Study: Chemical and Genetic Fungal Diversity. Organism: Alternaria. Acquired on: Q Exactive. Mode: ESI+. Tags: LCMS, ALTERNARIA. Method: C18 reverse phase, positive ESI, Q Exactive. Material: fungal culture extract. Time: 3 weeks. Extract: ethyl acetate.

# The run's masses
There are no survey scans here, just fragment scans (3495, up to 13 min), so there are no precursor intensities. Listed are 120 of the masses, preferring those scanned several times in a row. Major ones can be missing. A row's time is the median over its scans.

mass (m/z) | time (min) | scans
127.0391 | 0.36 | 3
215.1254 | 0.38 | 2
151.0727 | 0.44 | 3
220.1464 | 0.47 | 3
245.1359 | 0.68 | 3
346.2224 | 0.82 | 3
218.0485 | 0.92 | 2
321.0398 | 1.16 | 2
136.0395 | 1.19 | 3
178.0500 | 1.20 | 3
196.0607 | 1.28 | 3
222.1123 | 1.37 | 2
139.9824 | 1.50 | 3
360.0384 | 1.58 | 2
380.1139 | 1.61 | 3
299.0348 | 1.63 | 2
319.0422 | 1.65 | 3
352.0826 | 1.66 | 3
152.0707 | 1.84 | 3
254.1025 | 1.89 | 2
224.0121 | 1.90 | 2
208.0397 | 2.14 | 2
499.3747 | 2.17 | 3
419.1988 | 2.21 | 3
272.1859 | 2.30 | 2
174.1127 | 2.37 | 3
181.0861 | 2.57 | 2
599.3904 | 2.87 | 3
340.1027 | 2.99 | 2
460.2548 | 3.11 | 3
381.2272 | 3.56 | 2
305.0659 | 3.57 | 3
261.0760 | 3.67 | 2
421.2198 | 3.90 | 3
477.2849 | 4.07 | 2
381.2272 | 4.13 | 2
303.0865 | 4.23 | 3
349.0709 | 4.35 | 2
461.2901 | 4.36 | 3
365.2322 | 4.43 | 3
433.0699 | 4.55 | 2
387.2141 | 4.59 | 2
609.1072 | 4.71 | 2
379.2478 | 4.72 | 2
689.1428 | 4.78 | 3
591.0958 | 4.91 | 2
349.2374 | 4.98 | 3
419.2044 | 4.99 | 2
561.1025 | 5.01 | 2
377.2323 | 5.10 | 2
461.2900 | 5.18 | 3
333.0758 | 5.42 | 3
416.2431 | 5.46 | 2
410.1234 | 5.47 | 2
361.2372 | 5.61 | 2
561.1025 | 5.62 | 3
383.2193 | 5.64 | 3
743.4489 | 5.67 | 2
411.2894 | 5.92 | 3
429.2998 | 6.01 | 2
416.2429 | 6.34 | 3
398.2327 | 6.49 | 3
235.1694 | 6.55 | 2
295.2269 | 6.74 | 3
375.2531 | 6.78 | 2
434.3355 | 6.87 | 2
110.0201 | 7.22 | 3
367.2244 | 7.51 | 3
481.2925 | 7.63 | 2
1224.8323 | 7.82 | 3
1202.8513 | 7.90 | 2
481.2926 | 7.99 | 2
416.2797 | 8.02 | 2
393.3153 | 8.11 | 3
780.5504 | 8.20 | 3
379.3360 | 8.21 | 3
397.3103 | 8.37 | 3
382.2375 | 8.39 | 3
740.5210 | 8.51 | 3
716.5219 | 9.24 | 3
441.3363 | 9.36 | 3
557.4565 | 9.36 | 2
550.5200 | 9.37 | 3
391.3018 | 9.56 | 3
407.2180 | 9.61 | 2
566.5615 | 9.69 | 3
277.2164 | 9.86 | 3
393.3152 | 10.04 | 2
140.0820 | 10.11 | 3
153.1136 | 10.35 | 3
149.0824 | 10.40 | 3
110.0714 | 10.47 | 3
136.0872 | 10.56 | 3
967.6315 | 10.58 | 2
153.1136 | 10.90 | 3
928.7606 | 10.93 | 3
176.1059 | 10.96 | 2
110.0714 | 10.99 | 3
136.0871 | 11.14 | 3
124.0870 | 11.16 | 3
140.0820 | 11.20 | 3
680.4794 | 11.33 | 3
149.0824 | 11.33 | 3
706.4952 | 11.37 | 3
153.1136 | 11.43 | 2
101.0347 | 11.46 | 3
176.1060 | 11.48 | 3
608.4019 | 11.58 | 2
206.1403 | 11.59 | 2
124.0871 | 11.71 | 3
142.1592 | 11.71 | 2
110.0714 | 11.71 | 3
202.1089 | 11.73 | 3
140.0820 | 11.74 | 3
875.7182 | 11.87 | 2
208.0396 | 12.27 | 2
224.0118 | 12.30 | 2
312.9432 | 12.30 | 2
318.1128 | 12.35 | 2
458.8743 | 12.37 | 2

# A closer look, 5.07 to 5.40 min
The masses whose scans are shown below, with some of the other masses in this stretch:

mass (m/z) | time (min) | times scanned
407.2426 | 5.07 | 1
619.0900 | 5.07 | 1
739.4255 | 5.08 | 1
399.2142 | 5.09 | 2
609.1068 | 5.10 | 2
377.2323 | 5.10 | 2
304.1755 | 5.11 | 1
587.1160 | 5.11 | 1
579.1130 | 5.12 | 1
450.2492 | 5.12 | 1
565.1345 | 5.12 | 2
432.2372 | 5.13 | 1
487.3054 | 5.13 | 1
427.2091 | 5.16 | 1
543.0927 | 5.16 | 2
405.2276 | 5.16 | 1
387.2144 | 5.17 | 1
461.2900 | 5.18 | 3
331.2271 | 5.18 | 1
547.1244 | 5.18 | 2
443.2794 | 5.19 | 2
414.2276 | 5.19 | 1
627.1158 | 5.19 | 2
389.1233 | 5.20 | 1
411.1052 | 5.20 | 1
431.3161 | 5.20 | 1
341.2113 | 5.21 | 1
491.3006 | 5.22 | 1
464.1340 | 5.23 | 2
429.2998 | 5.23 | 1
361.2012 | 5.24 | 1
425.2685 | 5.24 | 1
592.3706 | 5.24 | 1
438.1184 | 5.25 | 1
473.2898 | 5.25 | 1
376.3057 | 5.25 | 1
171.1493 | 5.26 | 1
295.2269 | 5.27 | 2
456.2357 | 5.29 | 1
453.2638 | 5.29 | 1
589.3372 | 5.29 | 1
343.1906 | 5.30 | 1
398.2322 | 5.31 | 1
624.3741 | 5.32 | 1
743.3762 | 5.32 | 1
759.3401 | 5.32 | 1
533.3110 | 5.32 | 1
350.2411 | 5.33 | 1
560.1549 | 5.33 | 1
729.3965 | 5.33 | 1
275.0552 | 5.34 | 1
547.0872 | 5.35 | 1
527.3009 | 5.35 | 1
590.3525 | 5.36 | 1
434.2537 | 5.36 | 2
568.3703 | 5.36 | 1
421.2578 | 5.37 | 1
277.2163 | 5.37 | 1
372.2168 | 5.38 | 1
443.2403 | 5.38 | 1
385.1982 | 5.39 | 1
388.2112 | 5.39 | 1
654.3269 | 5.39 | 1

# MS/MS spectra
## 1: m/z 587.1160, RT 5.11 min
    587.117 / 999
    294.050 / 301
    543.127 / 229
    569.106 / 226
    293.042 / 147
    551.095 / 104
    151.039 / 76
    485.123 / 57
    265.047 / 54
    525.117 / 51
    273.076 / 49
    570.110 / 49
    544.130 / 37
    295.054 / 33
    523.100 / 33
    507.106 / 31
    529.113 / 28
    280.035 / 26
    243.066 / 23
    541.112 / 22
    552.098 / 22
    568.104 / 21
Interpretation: Ion C29H24NaO12+, likely [M+Na]+ of C29H24O12; structure open. Estimated probability 0.91.
Assigned peaks:
  151.039 = C8H7O3+
  243.066 = C14H11O4+
  265.047 = C14H10NaO4+
  273.076 = C15H13O5+
  293.042 = C15H10NaO5+
  294.050 = C15H11NaO5+•
  485.123 = C28H21O8+ (CH3NaO4 lost)
  507.106 = C28H20NaO8+ (CH4O4 lost)
  523.100 = C28H20NaO9+ (CH2O2 + H2O lost)
  525.117 = C28H22NaO9+ (CH2O3 lost)
  529.113 = C29H21O10+
  541.112 = C28H22NaO10+ (CH2O2 lost)
  543.127 = C28H24NaO10+ (CO2 lost)
  569.106 = C29H22NaO11+ (H2O lost)
  587.117 = C29H24NaO12+ precursor

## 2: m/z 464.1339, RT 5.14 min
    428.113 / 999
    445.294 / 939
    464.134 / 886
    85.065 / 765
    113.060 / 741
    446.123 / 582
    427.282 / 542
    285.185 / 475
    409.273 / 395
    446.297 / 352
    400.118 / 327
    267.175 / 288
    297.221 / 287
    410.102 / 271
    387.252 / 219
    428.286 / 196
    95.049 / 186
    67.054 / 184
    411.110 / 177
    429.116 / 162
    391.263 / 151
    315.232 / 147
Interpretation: Ion C25H22NO8+, likely [M+H]+ of C25H21NO8; structure open. Estimated probability 0.95.
Possible structures for C25H21NO8 [M+H]+ (probability):
  0.05 Cc1cc2cc3c(c(O)c2c(=O)[nH]1)-c1c(c(O)c2oc4c(c(=O)c2c1O)C(O)CCC4O)CC3 (in silico)
  0.05 COc1c2c(c(O)c3c(=O)c4c(oc13)C(O)CCC4O)-c1c(cc3cc[nH]c(=O)c3c1O)CC2 (in silico)
  0.90 none of these
Assigned peaks:
  67.054 = C5H7+
  85.065 = C5H9O+
  95.049 = C6H7O+
  113.060 = C6H9O2+
  400.118 = C24H18NO5+ (CH2O2 + H2O lost)
  410.102 = C25H16NO5+ (3 H2O lost)
  411.110 = C25H17NO5+•
  428.113 = C25H18NO6+ (2 H2O lost)
  446.123 = C25H20NO7+ (H2O lost)
  464.134 = C25H22NO8+ precursor

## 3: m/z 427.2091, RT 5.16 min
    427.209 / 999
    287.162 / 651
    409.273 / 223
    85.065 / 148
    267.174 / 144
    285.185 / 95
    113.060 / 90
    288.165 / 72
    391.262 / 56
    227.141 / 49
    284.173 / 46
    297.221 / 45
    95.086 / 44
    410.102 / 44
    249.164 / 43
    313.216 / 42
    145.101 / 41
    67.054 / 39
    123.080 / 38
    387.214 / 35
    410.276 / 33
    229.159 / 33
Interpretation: Ion C23H32NaO6+, likely [M+Na]+ of C23H32O6; structure open. Estimated probability 0.94.
Assigned peaks:
  67.054 = C5H7+
  85.065 = C5H9O+
  95.086 = C7H11+
  113.060 = C6H9O2+
  123.080 = C8H11O+
  145.101 = C11H13+
  227.141 = C14H20NaO+
  229.159 = C16H21O+ (C7H11NaO5 lost)
  249.164 = C19H21+
  267.174 = C19H23O+ (C4H9NaO5 lost)
  285.185 = C19H25O2+ (C4H7NaO4 lost)
  287.162 = C16H24NaO3+ (C7H8O3 lost)
  297.221 = C21H29O+ (C2H3NaO5 lost)
  313.216 = C21H29O2+ (C2H3NaO4 lost)
  427.209 = C23H32NaO6+ precursor

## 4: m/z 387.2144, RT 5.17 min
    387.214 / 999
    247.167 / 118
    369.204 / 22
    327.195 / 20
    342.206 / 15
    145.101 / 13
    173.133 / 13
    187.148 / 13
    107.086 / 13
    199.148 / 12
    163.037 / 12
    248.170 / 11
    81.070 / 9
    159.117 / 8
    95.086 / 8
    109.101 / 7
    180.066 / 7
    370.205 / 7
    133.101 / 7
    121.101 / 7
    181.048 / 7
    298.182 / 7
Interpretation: Ion C21H32NaO5+, likely [M+Na]+ of C21H32O5; structure open. Estimated probability 0.93.
Assigned peaks:
  81.070 = C6H9+
  95.086 = C7H11+
  107.086 = C8H11+
  109.101 = C8H13+
  133.101 = C10H13+
  145.101 = C11H13+
  159.117 = C12H15+
  163.037 = C7H8NaO3+
  173.133 = C13H17+
  181.048 = C7H10NaO4+
  187.148 = C14H19+
  199.148 = C15H19+ (C6H13NaO5 lost)
  247.167 = C14H24NaO2+ (C7H8O3 lost)
  327.195 = C21H27O3+
  369.204 = C21H30NaO4+ (H2O lost)
  387.214 = C21H32NaO5+ precursor

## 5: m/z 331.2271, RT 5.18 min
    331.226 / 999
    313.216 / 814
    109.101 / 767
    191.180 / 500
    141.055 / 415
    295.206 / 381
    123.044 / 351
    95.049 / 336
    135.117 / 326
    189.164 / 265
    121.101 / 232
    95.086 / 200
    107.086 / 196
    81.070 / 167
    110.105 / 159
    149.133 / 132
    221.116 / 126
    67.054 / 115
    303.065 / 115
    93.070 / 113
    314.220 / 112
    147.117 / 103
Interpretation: Ion formula C21H31O3+; adduct and structure open. Estimated probability 1.00.
Assigned peaks:
  67.054 = C5H7+
  81.070 = C6H9+
  93.070 = C7H9+
  95.049 = C6H7O+
  95.086 = C7H11+
  107.086 = C8H11+
  109.101 = C8H13+
  123.044 = C7H7O2+
  135.117 = C10H15+ (C11H16O3 lost)
  141.055 = C7H9O3+ (C14H22 lost)
  147.117 = C11H15+ (C10H16O3 lost)
  149.133 = C11H17+ (C10H14O3 lost)
  189.164 = C14H21+ (C7H10O3 lost)
  191.180 = C14H23+ (C7H8O3 lost)
  221.116 = C13H17O3+ (C8H14 lost)
  295.206 = C21H27O+ (2 H2O lost)
  313.216 = C21H29O2+ (H2O lost)
  331.226 = C21H31O3+ precursor

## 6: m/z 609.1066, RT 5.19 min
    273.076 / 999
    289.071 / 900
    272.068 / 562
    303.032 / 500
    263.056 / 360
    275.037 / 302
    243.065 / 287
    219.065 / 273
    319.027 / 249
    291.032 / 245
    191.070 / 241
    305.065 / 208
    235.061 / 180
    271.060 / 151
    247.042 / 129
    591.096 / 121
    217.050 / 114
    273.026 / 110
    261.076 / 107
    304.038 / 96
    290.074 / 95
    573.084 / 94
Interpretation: Ion C30H25O12S+, likely [M+H]+ of C30H24O12S; structure open. Estimated probability 0.93.
Assigned peaks:
  191.070 = C11H11O3+
  217.050 = C12H9O4+
  219.065 = C12H11O4+
  235.061 = C12H11O5+
  243.065 = C14H11O4+
  247.042 = C13H11O3S+
  261.076 = C14H13O5+
  263.056 = C13H11O6+
  271.060 = C15H11O5+
  272.068 = C15H12O5+•
  273.076 = C15H13O5+
  275.037 = C14H11O4S+
  289.071 = C15H13O6+
  291.032 = C14H11O5S+
  303.032 = C15H11O5S+
  305.065 = C15H13O7+
  319.027 = C15H11O6S+
  573.084 = C30H21O10S+ (2 H2O lost)
  591.096 = C30H23O11S+ (H2O lost)

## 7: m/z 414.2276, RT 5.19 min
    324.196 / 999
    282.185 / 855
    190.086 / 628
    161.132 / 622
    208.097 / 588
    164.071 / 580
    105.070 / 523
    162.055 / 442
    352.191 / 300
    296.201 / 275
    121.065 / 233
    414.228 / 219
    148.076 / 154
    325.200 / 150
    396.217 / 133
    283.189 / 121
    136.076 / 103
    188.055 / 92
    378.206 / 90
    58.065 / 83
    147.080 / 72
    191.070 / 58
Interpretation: Ion formula C24H32NO5+; adduct and structure open. Estimated probability 0.99.
Assigned peaks:
  58.065 = C3H8N+
  105.070 = C8H9+
  121.065 = C8H9O+
  136.076 = C8H10NO+
  147.080 = C10H11O+
  148.076 = C9H10NO+
  161.132 = C12H17+
  162.055 = C9H8NO2+
  164.071 = C9H10NO2+
  188.055 = C7H10NO5+
  190.086 = C11H12NO2+
  191.070 = C11H11O3+
  208.097 = C11H14NO3+
  282.185 = C19H24NO+ (C5H8O4 lost)
  296.201 = C20H26NO+ (C4H6O4 lost)
  324.196 = C21H26NO2+ (C3H6O3 lost)
  352.191 = C22H26NO3+ (C2H6O2 lost)
  378.206 = C24H28NO3+ (2 H2O lost)
  396.217 = C24H30NO4+ (H2O lost)
  414.228 = C24H32NO5+ precursor

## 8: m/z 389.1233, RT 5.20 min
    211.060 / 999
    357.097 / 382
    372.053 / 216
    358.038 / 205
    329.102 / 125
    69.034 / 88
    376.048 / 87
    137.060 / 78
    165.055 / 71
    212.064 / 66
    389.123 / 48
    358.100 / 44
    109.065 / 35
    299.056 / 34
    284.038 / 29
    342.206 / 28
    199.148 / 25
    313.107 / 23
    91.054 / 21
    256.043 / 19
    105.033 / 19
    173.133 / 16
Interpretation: [M+H]+ of C20H20O8. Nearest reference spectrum 3-O-methylfunicone, CC=Cc1occ(C(=O)c2c(OC)cc(OC)cc2C(=O)OC)c(=O)c1OC; the fit is partial, so an isomer is as likely.
Assigned peaks:
  69.034 = C4H5O+
  91.054 = C7H7+
  105.033 = C7H5O+
  109.065 = C7H9O+
  137.060 = C8H9O2+
  165.055 = C9H9O3+
  211.060 = C10H11O5+ (C10H10O3 lost)
  299.056 = C16H11O6+ (C4H10O2 lost)
  313.107 = C18H17O5+ (C2H4O3 lost)
  329.102 = C18H17O6+ (C2H4O2 lost)
  357.097 = C19H17O7+ (CH4O lost)
  389.123 = C20H21O8+ precursor

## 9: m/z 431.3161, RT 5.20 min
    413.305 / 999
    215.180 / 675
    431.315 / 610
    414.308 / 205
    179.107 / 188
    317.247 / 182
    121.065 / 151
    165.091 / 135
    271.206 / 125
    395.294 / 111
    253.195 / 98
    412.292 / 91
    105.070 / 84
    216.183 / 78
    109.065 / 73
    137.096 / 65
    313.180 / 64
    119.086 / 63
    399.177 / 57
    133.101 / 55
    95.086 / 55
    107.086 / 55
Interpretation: Ion formula C27H43O4+; adduct and structure open. Estimated probability 1.00.
Assigned peaks:
  95.086 = C7H11+
  105.070 = C8H9+
  107.086 = C8H11+
  109.065 = C7H9O+
  119.086 = C9H11+
  121.065 = C8H9O+
  133.101 = C10H13+
  137.096 = C9H13O+
  165.091 = C10H13O2+
  179.107 = C11H15O2+
  215.180 = C16H23+
  253.195 = C19H25+ (C8H18O4 lost)
  271.206 = C19H27O+ (C8H16O3 lost)
  317.247 = C21H33O2+ (C6H10O2 lost)
  395.294 = C27H39O2+ (2 H2O lost)
  413.305 = C27H41O3+ (H2O lost)
  431.315 = C27H43O4+ precursor

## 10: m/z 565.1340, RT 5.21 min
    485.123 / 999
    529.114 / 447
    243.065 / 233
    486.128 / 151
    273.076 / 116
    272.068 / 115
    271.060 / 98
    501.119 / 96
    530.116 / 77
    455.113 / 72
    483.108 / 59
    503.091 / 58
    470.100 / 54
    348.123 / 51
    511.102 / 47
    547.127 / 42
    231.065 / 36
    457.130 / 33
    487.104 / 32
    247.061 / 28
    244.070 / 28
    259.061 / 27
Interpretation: Appears at about the same time as scan 1, and together they fit one molecule, C29H24O12, as [M+Na]+ there and [M+H]+ here. So this ion is probably C29H25O12+.
Possible structures for C29H24O12 [M+H]+ (probability):
  0.13 COc1cc(O)c(C(=O)O)c(-c2c(C)cc(O)c(O)c2-c2c(O)c(O)cc(C)c2-c2cc(O)cc(O)c2C(=O)O)c1 (in silico)
  0.87 none of these
Assigned peaks:
  243.065 = C14H11O4+
  271.060 = C15H11O5+
  272.068 = C15H12O5+•
  273.076 = C15H13O5+
  455.113 = C27H19O7+ (C2H6O5 lost)
  483.108 = C28H19O8+
  485.123 = C28H21O8+ (CH4O4 lost)
  501.119 = C28H21O9+ (CH2O2 + H2O lost)
  511.102 = C29H19O9+ (3 H2O lost)
  529.114 = C29H21O10+ (2 H2O lost)

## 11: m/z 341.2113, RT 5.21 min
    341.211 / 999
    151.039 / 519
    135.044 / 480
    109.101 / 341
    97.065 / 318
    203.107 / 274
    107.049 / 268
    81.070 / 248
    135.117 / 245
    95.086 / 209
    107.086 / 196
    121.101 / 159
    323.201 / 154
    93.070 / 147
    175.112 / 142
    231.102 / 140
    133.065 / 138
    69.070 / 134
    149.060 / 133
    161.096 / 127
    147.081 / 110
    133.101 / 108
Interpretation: Ion formula C22H29O3+; adduct and structure open. Estimated probability 1.00.
Assigned peaks:
  69.070 = C5H9+
  81.070 = C6H9+
  93.070 = C7H9+
  95.086 = C7H11+
  97.065 = C6H9O+
  107.049 = C7H7O+
  107.086 = C8H11+
  109.101 = C8H13+
  133.065 = C9H9O+
  133.101 = C10H13+
  135.044 = C8H7O2+
  135.117 = C10H15+
  147.081 = C10H11O+ (C12H18O2 lost)
  149.060 = C9H9O2+ (C13H20O lost)
  151.039 = C8H7O3+ (C14H22 lost)
  161.096 = C11H13O+ (C11H16O2 lost)
  175.112 = C12H15O+ (C10H14O2 lost)
  203.107 = C13H15O2+ (C9H14O lost)
  231.102 = C14H15O3+ (C8H14 lost)
  323.201 = C22H27O2+ (H2O lost)
  341.211 = C22H29O3+ precursor

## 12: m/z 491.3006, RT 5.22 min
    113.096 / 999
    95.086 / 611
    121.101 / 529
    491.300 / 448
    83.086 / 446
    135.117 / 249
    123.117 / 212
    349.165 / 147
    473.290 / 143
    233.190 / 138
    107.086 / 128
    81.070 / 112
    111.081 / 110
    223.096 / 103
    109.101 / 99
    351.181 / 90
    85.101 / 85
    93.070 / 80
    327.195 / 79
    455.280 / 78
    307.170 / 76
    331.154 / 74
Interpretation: Ion formula C28H43O7+; adduct and structure open. Estimated probability 0.93.
Assigned peaks:
  81.070 = C6H9+
  83.086 = C6H11+
  85.101 = C6H13+
  93.070 = C7H9+
  95.086 = C7H11+
  107.086 = C8H11+
  109.101 = C8H13+
  111.081 = C7H11O+
  113.096 = C7H13O+
  123.117 = C9H15+
  135.117 = C10H15+
  223.096 = C12H15O4+
  233.190 = C16H25O+
  327.195 = C21H27O3+ (C7H16O4 lost)
  331.154 = C19H23O5+ (C9H20O2 lost)
  349.165 = C19H25O6+ (C9H18O lost)
  351.181 = C19H27O6+ (C9H16O lost)
  455.280 = C28H39O5+ (2 H2O lost)
  473.290 = C28H41O6+ (H2O lost)
  491.300 = C28H43O7+ precursor

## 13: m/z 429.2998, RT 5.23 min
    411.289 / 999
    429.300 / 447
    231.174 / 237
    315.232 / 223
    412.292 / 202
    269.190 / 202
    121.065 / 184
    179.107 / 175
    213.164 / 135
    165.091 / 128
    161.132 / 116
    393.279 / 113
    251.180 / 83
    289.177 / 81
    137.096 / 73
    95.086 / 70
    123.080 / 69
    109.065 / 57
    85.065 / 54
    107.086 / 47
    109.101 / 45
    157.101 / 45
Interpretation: Ion formula C27H41O4+; adduct and structure open. Estimated probability 1.00.
Assigned peaks:
  85.065 = C5H9O+
  95.086 = C7H11+
  107.086 = C8H11+
  109.065 = C7H9O+
  109.101 = C8H13+
  121.065 = C8H9O+
  123.080 = C8H11O+
  137.096 = C9H13O+
  157.101 = C12H13+
  161.132 = C12H17+
  165.091 = C10H13O2+
  179.107 = C11H15O2+
  213.164 = C16H21+
  231.174 = C16H23O+ (C11H18O3 lost)
  251.180 = C19H23+ (C8H18O4 lost)
  269.190 = C19H25O+ (C8H16O3 lost)
  315.232 = C21H31O2+ (C6H10O2 lost)
  393.279 = C27H37O2+ (2 H2O lost)
  411.289 = C27H39O3+ (H2O lost)
  429.300 = C27H41O4+ precursor

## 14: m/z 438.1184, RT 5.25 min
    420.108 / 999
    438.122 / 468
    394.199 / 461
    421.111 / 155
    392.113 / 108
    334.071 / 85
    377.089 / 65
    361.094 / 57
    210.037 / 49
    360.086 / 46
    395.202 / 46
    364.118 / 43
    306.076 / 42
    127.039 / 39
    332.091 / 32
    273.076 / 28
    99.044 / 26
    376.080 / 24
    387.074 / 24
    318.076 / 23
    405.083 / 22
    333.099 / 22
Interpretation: Ion C23H20NO8+, likely [M+H]+ of C23H19NO8; structure open. Estimated probability 0.96.
Assigned peaks:
  306.076 = C18H12NO4+ (C5H8O4 lost)
  334.071 = C19H12NO5+ (C4H8O3 lost)
  360.086 = C21H14NO5+ (C2H6O3 lost)
  364.118 = C21H18NO5+ (C2H2O3 lost)
  392.113 = C22H18NO6+ (CH2O2 lost)
  420.108 = C23H18NO7+ (H2O lost)
  438.122 = C23H20NO8+ precursor

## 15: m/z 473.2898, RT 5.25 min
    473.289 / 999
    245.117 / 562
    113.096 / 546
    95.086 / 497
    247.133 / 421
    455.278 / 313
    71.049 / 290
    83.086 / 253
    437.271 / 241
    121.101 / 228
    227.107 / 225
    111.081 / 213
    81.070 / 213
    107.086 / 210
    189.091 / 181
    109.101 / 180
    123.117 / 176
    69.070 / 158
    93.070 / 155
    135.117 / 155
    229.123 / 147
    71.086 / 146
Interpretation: Best ion formula, uncertain: C28H41O6+. Estimated probability 0.78.
Assigned peaks:
  69.070 = C5H9+
  71.049 = C4H7O+
  71.086 = C5H11+
  81.070 = C6H9+
  83.086 = C6H11+
  93.070 = C7H9+
  95.086 = C7H11+
  107.086 = C8H11+
  109.101 = C8H13+
  111.081 = C7H11O+
  113.096 = C7H13O+
  123.117 = C9H15+
  135.117 = C10H15+
  189.091 = C12H13O2+
  227.107 = C15H15O2+
  229.123 = C15H17O2+
  245.117 = C15H17O3+
  247.133 = C15H19O3+
  455.278 = C28H39O5+ (H2O lost)
  473.289 = C28H41O6+ precursor

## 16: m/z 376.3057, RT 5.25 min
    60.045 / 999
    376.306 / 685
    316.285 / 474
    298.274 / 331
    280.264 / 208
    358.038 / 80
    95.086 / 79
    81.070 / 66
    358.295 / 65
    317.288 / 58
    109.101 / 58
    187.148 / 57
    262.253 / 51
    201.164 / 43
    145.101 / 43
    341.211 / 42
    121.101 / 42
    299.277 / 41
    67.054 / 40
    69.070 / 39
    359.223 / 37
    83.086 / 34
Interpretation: Ion formula C20H42NO5+; adduct and structure open. Estimated probability 1.00.
Assigned peaks:
  60.045 = C2H6NO+
  81.070 = C6H9+
  95.086 = C7H11+
  109.101 = C8H13+
  145.101 = C11H13+
  187.148 = C14H19+
  201.164 = C15H21+
  262.253 = C18H32N+
  280.264 = C18H34NO+
  298.274 = C18H36NO2+ (C2H6O3 lost)
  316.285 = C18H38NO3+ (C2H4O2 lost)
  358.295 = C20H40NO4+ (H2O lost)
  376.306 = C20H42NO5+ precursor

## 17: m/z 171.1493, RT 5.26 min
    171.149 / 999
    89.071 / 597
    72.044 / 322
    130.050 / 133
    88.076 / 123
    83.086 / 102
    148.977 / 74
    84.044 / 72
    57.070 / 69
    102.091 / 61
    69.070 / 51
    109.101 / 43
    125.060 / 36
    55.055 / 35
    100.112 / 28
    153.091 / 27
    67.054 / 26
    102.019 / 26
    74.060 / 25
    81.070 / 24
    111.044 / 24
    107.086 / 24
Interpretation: Ion C9H19N2O+, likely [M+H]+ of C9H18N2O; structure open. Estimated probability 0.92.
Possible structures for C9H18N2O [M+H]+ (probability):
  0.14 3-Cyclohexyl-1,1-dimethylurea, CN(C)C(=O)NC1CCCCC1
  0.86 none of these
Assigned peaks:
  55.055 = C4H7+ (C5H12N2O lost)
  57.070 = C4H9+ (C5H10N2O lost)
  67.054 = C5H7+ (C4H12N2O lost)
  69.070 = C5H9+ (C4H10N2O lost)
  72.044 = C3H6NO+ (C6H13N lost)
  74.060 = C3H8NO+ (C6H11N lost)
  83.086 = C6H11+ (C3H8N2O lost)
  84.044 = C4H6NO+ (C5H13N lost)
  88.076 = C4H10NO+ (C5H9N lost)
  89.071 = C3H9N2O+ (C6H10 lost)
  100.112 = C6H14N+ (C3H5NO lost)
  102.091 = C5H12NO+ (C4H7N lost)
  109.101 = C8H13+ (CH6N2O lost)
  171.149 = C9H19N2O+ precursor

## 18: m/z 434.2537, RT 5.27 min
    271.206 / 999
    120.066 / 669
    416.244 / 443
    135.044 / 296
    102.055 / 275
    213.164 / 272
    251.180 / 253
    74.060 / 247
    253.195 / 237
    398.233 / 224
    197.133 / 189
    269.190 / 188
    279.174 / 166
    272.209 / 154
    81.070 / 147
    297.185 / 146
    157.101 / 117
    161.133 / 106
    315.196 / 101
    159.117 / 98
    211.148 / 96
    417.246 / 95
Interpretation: Ion C24H36NO6+, likely [M+H]+ of C24H35NO6; structure open. Estimated probability 0.89.
Assigned peaks:
  74.060 = C3H8NO+
  81.070 = C6H9+
  102.055 = C4H8NO2+
  120.066 = C4H10NO3+
  135.044 = C8H7O2+
  157.101 = C12H13+
  159.117 = C12H15+
  161.133 = C12H17+
  197.133 = C15H17+
  211.148 = C16H19+
  213.164 = C16H21+
  251.180 = C19H23+ (C5H13NO6 lost)
  253.195 = C19H25+ (C5H11NO6 lost)
  269.190 = C19H25O+ (C5H11NO5 lost)
  271.206 = C19H27O+ (C5H9NO5 lost)
  297.185 = C20H25O2+ (C4H11NO4 lost)
  315.196 = C20H27O3+ (C4H9NO3 lost)
  398.233 = C24H32NO4+ (2 H2O lost)
  416.244 = C24H34NO5+ (H2O lost)

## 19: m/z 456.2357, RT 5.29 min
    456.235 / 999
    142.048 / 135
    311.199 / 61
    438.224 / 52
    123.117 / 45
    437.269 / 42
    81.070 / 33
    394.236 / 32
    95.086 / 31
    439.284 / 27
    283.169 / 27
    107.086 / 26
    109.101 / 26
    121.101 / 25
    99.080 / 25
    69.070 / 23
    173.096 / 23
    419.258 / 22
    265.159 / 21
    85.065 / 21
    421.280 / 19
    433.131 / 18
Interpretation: Appears at about the same time as scan 18, and together they fit one molecule, C24H35NO6, as [M+H]+ there and [M+Na]+ here. So this ion is probably C24H35NNaO6+.
Assigned peaks:
  69.070 = C5H9+
  81.070 = C6H9+
  85.065 = C5H9O+
  95.086 = C7H11+
  99.080 = C6H11O+
  107.086 = C8H11+
  109.101 = C8H13+
  123.117 = C9H15+
  142.048 = C4H9NNaO3+
  173.096 = C12H13O+
  265.159 = C19H21O+
  283.169 = C19H23O2+ (C5H12NNaO4 lost)
  311.199 = C19H28NaO2+ (C5H7NO4 lost)
  394.236 = C23H33NNaO3+ (CH2O3 lost)
  438.224 = C24H33NNaO5+ (H2O lost)
  456.235 = C24H35NNaO6+ precursor

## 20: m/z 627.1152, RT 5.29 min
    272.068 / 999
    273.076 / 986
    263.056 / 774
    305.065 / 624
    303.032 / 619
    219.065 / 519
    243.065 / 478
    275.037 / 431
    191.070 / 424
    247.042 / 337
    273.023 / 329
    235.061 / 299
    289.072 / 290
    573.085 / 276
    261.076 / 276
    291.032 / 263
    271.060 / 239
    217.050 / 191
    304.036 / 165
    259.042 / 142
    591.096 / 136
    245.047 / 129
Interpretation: Best ion formula, uncertain: C30H27O13S+. Another ion of the same compound would help confirm this. Estimated probability 0.54.
Assigned peaks:
  191.070 = C11H11O3+
  217.050 = C12H9O4+
  219.065 = C12H11O4+
  235.061 = C12H11O5+
  243.065 = C14H11O4+
  247.042 = C13H11O3S+
  259.042 = C14H11O3S+
  261.076 = C14H13O5+
  263.056 = C13H11O6+
  271.060 = C15H11O5+
  272.068 = C15H12O5+•
  273.076 = C15H13O5+
  275.037 = C14H11O4S+
  291.032 = C14H11O5S+
  303.032 = C15H11O5S+
  305.065 = C15H13O7+
  573.085 = C30H21O10S+ (3 H2O lost)
  591.096 = C30H23O11S+ (2 H2O lost)

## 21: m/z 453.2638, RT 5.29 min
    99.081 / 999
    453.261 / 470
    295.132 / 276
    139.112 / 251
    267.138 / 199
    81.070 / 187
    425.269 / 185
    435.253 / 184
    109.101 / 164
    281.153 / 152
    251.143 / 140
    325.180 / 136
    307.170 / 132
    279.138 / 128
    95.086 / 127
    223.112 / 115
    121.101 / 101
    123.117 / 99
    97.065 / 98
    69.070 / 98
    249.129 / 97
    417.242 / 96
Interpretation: Ion formula C28H37O5+; adduct and structure open. Estimated probability 0.99.
Assigned peaks:
  69.070 = C5H9+
  81.070 = C6H9+
  95.086 = C7H11+
  97.065 = C6H9O+
  99.081 = C6H11O+
  109.101 = C8H13+
  123.117 = C9H15+
  139.112 = C9H15O+
  223.112 = C16H15O+
  251.143 = C18H19O+
  267.138 = C18H19O2+ (C10H18O3 lost)
  279.138 = C19H19O2+ (C9H18O3 lost)
  281.153 = C19H21O2+ (C9H16O3 lost)
  295.132 = C19H19O3+ (C9H18O2 lost)
  307.170 = C21H23O2+ (C7H14O3 lost)
  325.180 = C21H25O3+ (C7H12O2 lost)
  417.242 = C28H33O3+ (2 H2O lost)
  425.269 = C27H37O4+ (CO lost)
  435.253 = C28H35O4+ (H2O lost)
  453.261 = C28H37O5+ precursor

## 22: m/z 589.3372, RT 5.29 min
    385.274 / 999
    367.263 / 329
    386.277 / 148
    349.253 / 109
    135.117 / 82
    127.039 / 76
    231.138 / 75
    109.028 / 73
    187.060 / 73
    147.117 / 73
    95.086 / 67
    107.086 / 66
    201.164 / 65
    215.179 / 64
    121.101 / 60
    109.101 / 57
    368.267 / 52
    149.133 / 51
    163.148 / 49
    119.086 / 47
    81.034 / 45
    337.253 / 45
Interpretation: Ion C33H49O9+, likely [M+H]+ of C33H48O9; structure open. Estimated probability 0.91.
Assigned peaks:
  81.034 = C5H5O+
  95.086 = C7H11+
  107.086 = C8H11+
  109.028 = C6H5O2+
  109.101 = C8H13+
  119.086 = C9H11+
  127.039 = C6H7O3+
  135.117 = C10H15+
  147.117 = C11H15+
  149.133 = C11H17+
  163.148 = C12H19+
  187.060 = C8H11O5+
  201.164 = C15H21+
  215.179 = C16H23+
  231.138 = C15H19O2+
  337.253 = C24H33O+
  349.253 = C25H33O+
  367.263 = C25H35O2+
  385.274 = C25H37O3+

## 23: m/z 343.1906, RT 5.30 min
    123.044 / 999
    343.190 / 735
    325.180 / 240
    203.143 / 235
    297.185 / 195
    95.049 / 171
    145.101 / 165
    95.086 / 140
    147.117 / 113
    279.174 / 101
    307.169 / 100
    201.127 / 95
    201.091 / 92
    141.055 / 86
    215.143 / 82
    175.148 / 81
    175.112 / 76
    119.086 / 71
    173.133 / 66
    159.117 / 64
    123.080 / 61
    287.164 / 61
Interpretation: Ion formula C21H27O4+; adduct and structure open. Estimated probability 1.00.
Assigned peaks:
  95.049 = C6H7O+
  95.086 = C7H11+
  119.086 = C9H11+
  123.044 = C7H7O2+
  123.080 = C8H11O+
  141.055 = C7H9O3+
  145.101 = C11H13+ (C10H14O4 lost)
  147.117 = C11H15+ (C10H12O4 lost)
  159.117 = C12H15+ (C9H12O4 lost)
  173.133 = C13H17+ (C8H10O4 lost)
  175.112 = C12H15O+ (C9H12O3 lost)
  175.148 = C13H19+ (C8H8O4 lost)
  201.091 = C13H13O2+ (C8H14O2 lost)
  201.127 = C14H17O+ (C7H10O3 lost)
  203.143 = C14H19O+ (C7H8O3 lost)
  215.143 = C15H19O+ (C6H8O3 lost)
  279.174 = C20H23O+ (CH2O2 + H2O lost)
  287.164 = C18H23O3+ (C3H4O lost)
  297.185 = C20H25O2+ (CH2O2 lost)
  307.169 = C21H23O2+ (2 H2O lost)
  325.180 = C21H25O3+ (H2O lost)
  343.190 = C21H27O4+ precursor

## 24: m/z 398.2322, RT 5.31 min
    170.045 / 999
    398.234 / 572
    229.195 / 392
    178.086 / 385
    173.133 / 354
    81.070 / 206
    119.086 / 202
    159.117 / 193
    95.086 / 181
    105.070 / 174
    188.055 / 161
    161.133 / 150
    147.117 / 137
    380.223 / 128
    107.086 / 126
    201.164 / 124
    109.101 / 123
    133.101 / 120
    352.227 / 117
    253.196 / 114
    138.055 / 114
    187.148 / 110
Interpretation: Comes out with scan 18, and together they fit one molecule, C24H35NO6, as [M+H]+ there and [M+H-2H2O]+ here. The ion is then C24H32NO4+.
Assigned peaks:
  81.070 = C6H9+
  95.086 = C7H11+
  105.070 = C8H9+
  107.086 = C8H11+
  109.101 = C8H13+
  119.086 = C9H11+
  133.101 = C10H13+
  138.055 = C7H8NO2+
  147.117 = C11H15+
  159.117 = C12H15+
  161.133 = C12H17+
  170.045 = C7H8NO4+
  173.133 = C13H17+
  178.086 = C10H12NO2+
  187.148 = C14H19+
  201.164 = C15H21+ (C9H11NO4 lost)
  229.195 = C17H25+ (C7H7NO4 lost)
  253.196 = C19H25+ (C5H7NO4 lost)
  352.227 = C23H30NO2+ (CH2O2 lost)
  380.223 = C24H30NO3+ (H2O lost)
  398.234 = C24H32NO4+ precursor

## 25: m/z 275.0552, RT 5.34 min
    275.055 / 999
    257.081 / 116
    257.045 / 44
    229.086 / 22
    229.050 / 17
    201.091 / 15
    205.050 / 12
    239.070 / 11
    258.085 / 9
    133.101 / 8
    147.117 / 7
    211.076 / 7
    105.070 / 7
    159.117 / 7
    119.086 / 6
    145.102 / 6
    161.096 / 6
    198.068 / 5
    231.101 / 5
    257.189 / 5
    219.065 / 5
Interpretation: Best ion formula, uncertain: C14H11O6+.

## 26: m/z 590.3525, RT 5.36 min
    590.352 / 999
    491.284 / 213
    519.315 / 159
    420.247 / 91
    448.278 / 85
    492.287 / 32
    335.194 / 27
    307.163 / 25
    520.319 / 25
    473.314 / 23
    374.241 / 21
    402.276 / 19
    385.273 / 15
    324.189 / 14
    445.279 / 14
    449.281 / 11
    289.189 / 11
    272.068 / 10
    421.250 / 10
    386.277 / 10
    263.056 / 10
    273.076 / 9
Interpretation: Ion C28H49N5NaO7+, likely [M+Na]+ of C28H49N5O7; structure open. Estimated probability 0.98. Class: Peptidomimetics.
Assigned peaks:
  263.056 = C13H11O6+
  289.189 = C15H26N2NaO2+
  307.163 = C14H24N2NaO4+
  324.189 = C14H27N3NaO4+
  335.194 = C16H28N2NaO4+
  374.241 = C19H33N3NaO3+
  385.273 = C25H37O3+
  445.279 = C22H38N4NaO4+ (C6H11NO3 lost)
  473.314 = C26H41N4O4+
  491.284 = C23H40N4NaO6+ (C5H9NO lost)
  519.315 = C25H44N4NaO6+ (C3H5NO lost)
  590.352 = C28H49N5NaO7+ precursor

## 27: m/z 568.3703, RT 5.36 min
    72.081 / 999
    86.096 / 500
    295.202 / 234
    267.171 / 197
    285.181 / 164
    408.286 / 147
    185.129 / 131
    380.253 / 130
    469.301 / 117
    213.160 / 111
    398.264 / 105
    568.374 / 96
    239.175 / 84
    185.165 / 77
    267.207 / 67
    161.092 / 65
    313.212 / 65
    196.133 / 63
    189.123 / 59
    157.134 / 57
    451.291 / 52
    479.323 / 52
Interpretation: Elutes with scan 26, and the two masses fit one molecule, C28H49N5O7, as [M+Na]+ there and [M+H]+ here. [M+H]+ of C28H49N5O7; a weak lead is CCCCC1CC(=O)NCC(=O)NC(C(C)C)C(=O)NC(CC(C)C)C(=O)NC(C)C(=O)NC(C(C)C)C(=O)O1 or something close to it. Estimated probability 0.51.
Assigned peaks:
  72.081 = C4H10N+
  86.096 = C5H12N+
  157.134 = C8H17N2O+
  161.092 = C6H13N2O3+
  185.129 = C9H17N2O2+
  185.165 = C10H21N2O+
  189.123 = C8H17N2O3+
  196.133 = C11H18NO2+
  213.160 = C11H21N2O2+
  239.175 = C13H23N2O2+
  267.171 = C14H23N2O3+
  267.207 = C15H27N2O2+
  285.181 = C14H25N2O4+
  295.202 = C16H27N2O3+
  313.212 = C16H29N2O4+
  398.264 = C20H36N3O5+ (C8H14N2O2 lost)
  408.286 = C22H38N3O4+ (C6H12N2O3 lost)
  451.291 = C23H39N4O5+ (C5H11NO2 lost)
  469.301 = C23H41N4O6+ (C5H9NO lost)
  479.323 = C25H43N4O5+ (C3H7NO2 lost)
  568.374 = C28H50N5O7+ precursor

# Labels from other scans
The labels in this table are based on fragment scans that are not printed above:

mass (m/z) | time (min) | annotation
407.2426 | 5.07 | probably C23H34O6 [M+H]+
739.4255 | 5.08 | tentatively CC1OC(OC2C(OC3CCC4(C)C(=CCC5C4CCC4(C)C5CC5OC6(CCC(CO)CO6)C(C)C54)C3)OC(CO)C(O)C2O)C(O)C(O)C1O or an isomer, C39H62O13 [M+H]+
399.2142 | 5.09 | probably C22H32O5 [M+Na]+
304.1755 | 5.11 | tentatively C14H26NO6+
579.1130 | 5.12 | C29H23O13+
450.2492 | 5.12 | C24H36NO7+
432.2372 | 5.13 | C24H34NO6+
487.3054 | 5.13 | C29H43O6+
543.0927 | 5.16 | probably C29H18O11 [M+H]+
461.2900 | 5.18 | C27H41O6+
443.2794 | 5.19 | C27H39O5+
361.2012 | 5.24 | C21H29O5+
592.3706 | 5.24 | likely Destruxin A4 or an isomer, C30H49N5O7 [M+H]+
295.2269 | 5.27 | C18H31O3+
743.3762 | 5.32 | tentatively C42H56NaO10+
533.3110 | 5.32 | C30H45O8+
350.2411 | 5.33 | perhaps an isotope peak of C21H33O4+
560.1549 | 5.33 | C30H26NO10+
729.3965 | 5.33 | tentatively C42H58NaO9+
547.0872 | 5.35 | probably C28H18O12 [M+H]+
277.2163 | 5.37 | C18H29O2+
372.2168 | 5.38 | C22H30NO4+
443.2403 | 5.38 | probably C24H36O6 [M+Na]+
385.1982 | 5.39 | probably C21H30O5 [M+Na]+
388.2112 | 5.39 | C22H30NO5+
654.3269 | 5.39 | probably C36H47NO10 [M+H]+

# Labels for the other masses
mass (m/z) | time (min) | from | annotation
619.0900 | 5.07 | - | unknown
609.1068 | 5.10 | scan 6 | probably C30H24O12S [M+H]+
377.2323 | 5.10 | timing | probably [M+H]+ of the molecule that gives 399.2142 (C22H32O5)
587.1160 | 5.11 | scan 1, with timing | probably [M+Na]+ of the molecule that gives 565.1345 (C29H24O12)
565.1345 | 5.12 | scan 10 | probably C29H24O12 [M+H]+
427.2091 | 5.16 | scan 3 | probably C23H32O6 [M+Na]+
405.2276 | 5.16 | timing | probably [M+H]+ of the molecule that gives 427.2091 (C23H32O6)
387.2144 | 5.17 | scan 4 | probably C21H32O5 [M+Na]+
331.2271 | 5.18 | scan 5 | C21H31O3+
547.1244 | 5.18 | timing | probably [M+H-H2O]+ of the molecule that gives 565.1345 (C29H24O12)
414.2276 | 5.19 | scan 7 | C24H32NO5+
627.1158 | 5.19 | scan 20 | tentatively C30H27O13S+
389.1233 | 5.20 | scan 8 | tentatively 3-O-methylfunicone or an isomer, C20H20O8 [M+H]+
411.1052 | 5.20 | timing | probably [M+Na]+ of the molecule that gives 389.1233 (tentatively 3-O-methylfunicone or an isomer)
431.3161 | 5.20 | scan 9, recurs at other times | C27H43O4+ (perhaps background, or a peak's tail)
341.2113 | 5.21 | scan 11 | C22H29O3+
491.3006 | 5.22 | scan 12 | C28H43O7+
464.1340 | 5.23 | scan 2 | probably C25H21NO8 [M+H]+
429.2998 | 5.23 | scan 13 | C27H41O4+
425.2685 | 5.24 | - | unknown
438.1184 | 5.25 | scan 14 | probably C23H19NO8 [M+H]+
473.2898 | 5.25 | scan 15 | tentatively C28H41O6+
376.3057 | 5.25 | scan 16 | C20H42NO5+
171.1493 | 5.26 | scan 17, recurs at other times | probably C9H18N2O [M+H]+ (perhaps background, or a peak's tail)
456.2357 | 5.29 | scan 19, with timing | probably [M+Na]+ of the molecule that gives 434.2537 (C24H35NO6)
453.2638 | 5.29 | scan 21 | C28H37O5+
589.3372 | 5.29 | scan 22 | probably C33H48O9 [M+H]+
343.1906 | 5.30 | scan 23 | C21H27O4+
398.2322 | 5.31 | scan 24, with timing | probably [M+H-2H2O]+ of the molecule that gives 434.2537 (C24H35NO6)
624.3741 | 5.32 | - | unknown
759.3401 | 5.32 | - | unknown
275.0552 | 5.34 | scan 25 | tentatively C14H11O6+
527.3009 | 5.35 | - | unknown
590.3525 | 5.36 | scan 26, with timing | probably [M+Na]+ of the molecule that gives 568.3703 (C28H49N5O7)
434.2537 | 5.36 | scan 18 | probably C24H35NO6 [M+H]+
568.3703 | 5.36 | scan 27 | tentatively CCCCC1CC(=O)NCC(=O)NC(C(C)C)C(=O)NC(CC(C)C)C(=O)NC(C)C(=O)NC(C(C)C)C(=O)O1 or an isomer, C28H49N5O7 [M+H]+
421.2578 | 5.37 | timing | probably [M+H]+ of the molecule that gives 443.2403 (C24H36O6)

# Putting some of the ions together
- At 5.09 min, 2 masses probably come from one molecule, C22H32O5: 399.2142 [M+Na]+ and 377.2323 [M+H]+.
- At 5.12 min, 3 masses probably come from one molecule, C29H24O12: 565.1345 [M+H]+, 587.1160 [M+Na]+ and 547.1244 [M+H-H2O]+.
- At 5.16 min, 2 masses probably come from one molecule, C23H32O6: 427.2091 [M+Na]+ and 405.2276 [M+H]+.
- At 5.20 min, 2 masses probably come from one molecule, tentatively 3-O-methylfunicone or an isomer (C20H20O8): 389.1233 [M+H]+ and 411.1052 [M+Na]+.
- At 5.36 min, 3 masses probably come from one molecule, C24H35NO6: 434.2537 [M+H]+, 456.2357 [M+Na]+ and 398.2322 [M+H-2H2O]+.
- At 5.36 min, 2 masses probably come from one molecule, tentatively CCCCC1CC(=O)NCC(=O)NC(C(C)C)C(=O)NC(CC(C)C)C(=O)NC(C)C(=O)NC(C(C)C)C(=O)O1 or an isomer (C28H49N5O7): 568.3703 [M+H]+ and 590.3525 [M+Na]+.
- At 5.38 min, 2 masses probably come from one molecule, C24H36O6: 443.2403 [M+Na]+ and 421.2578 [M+H]+.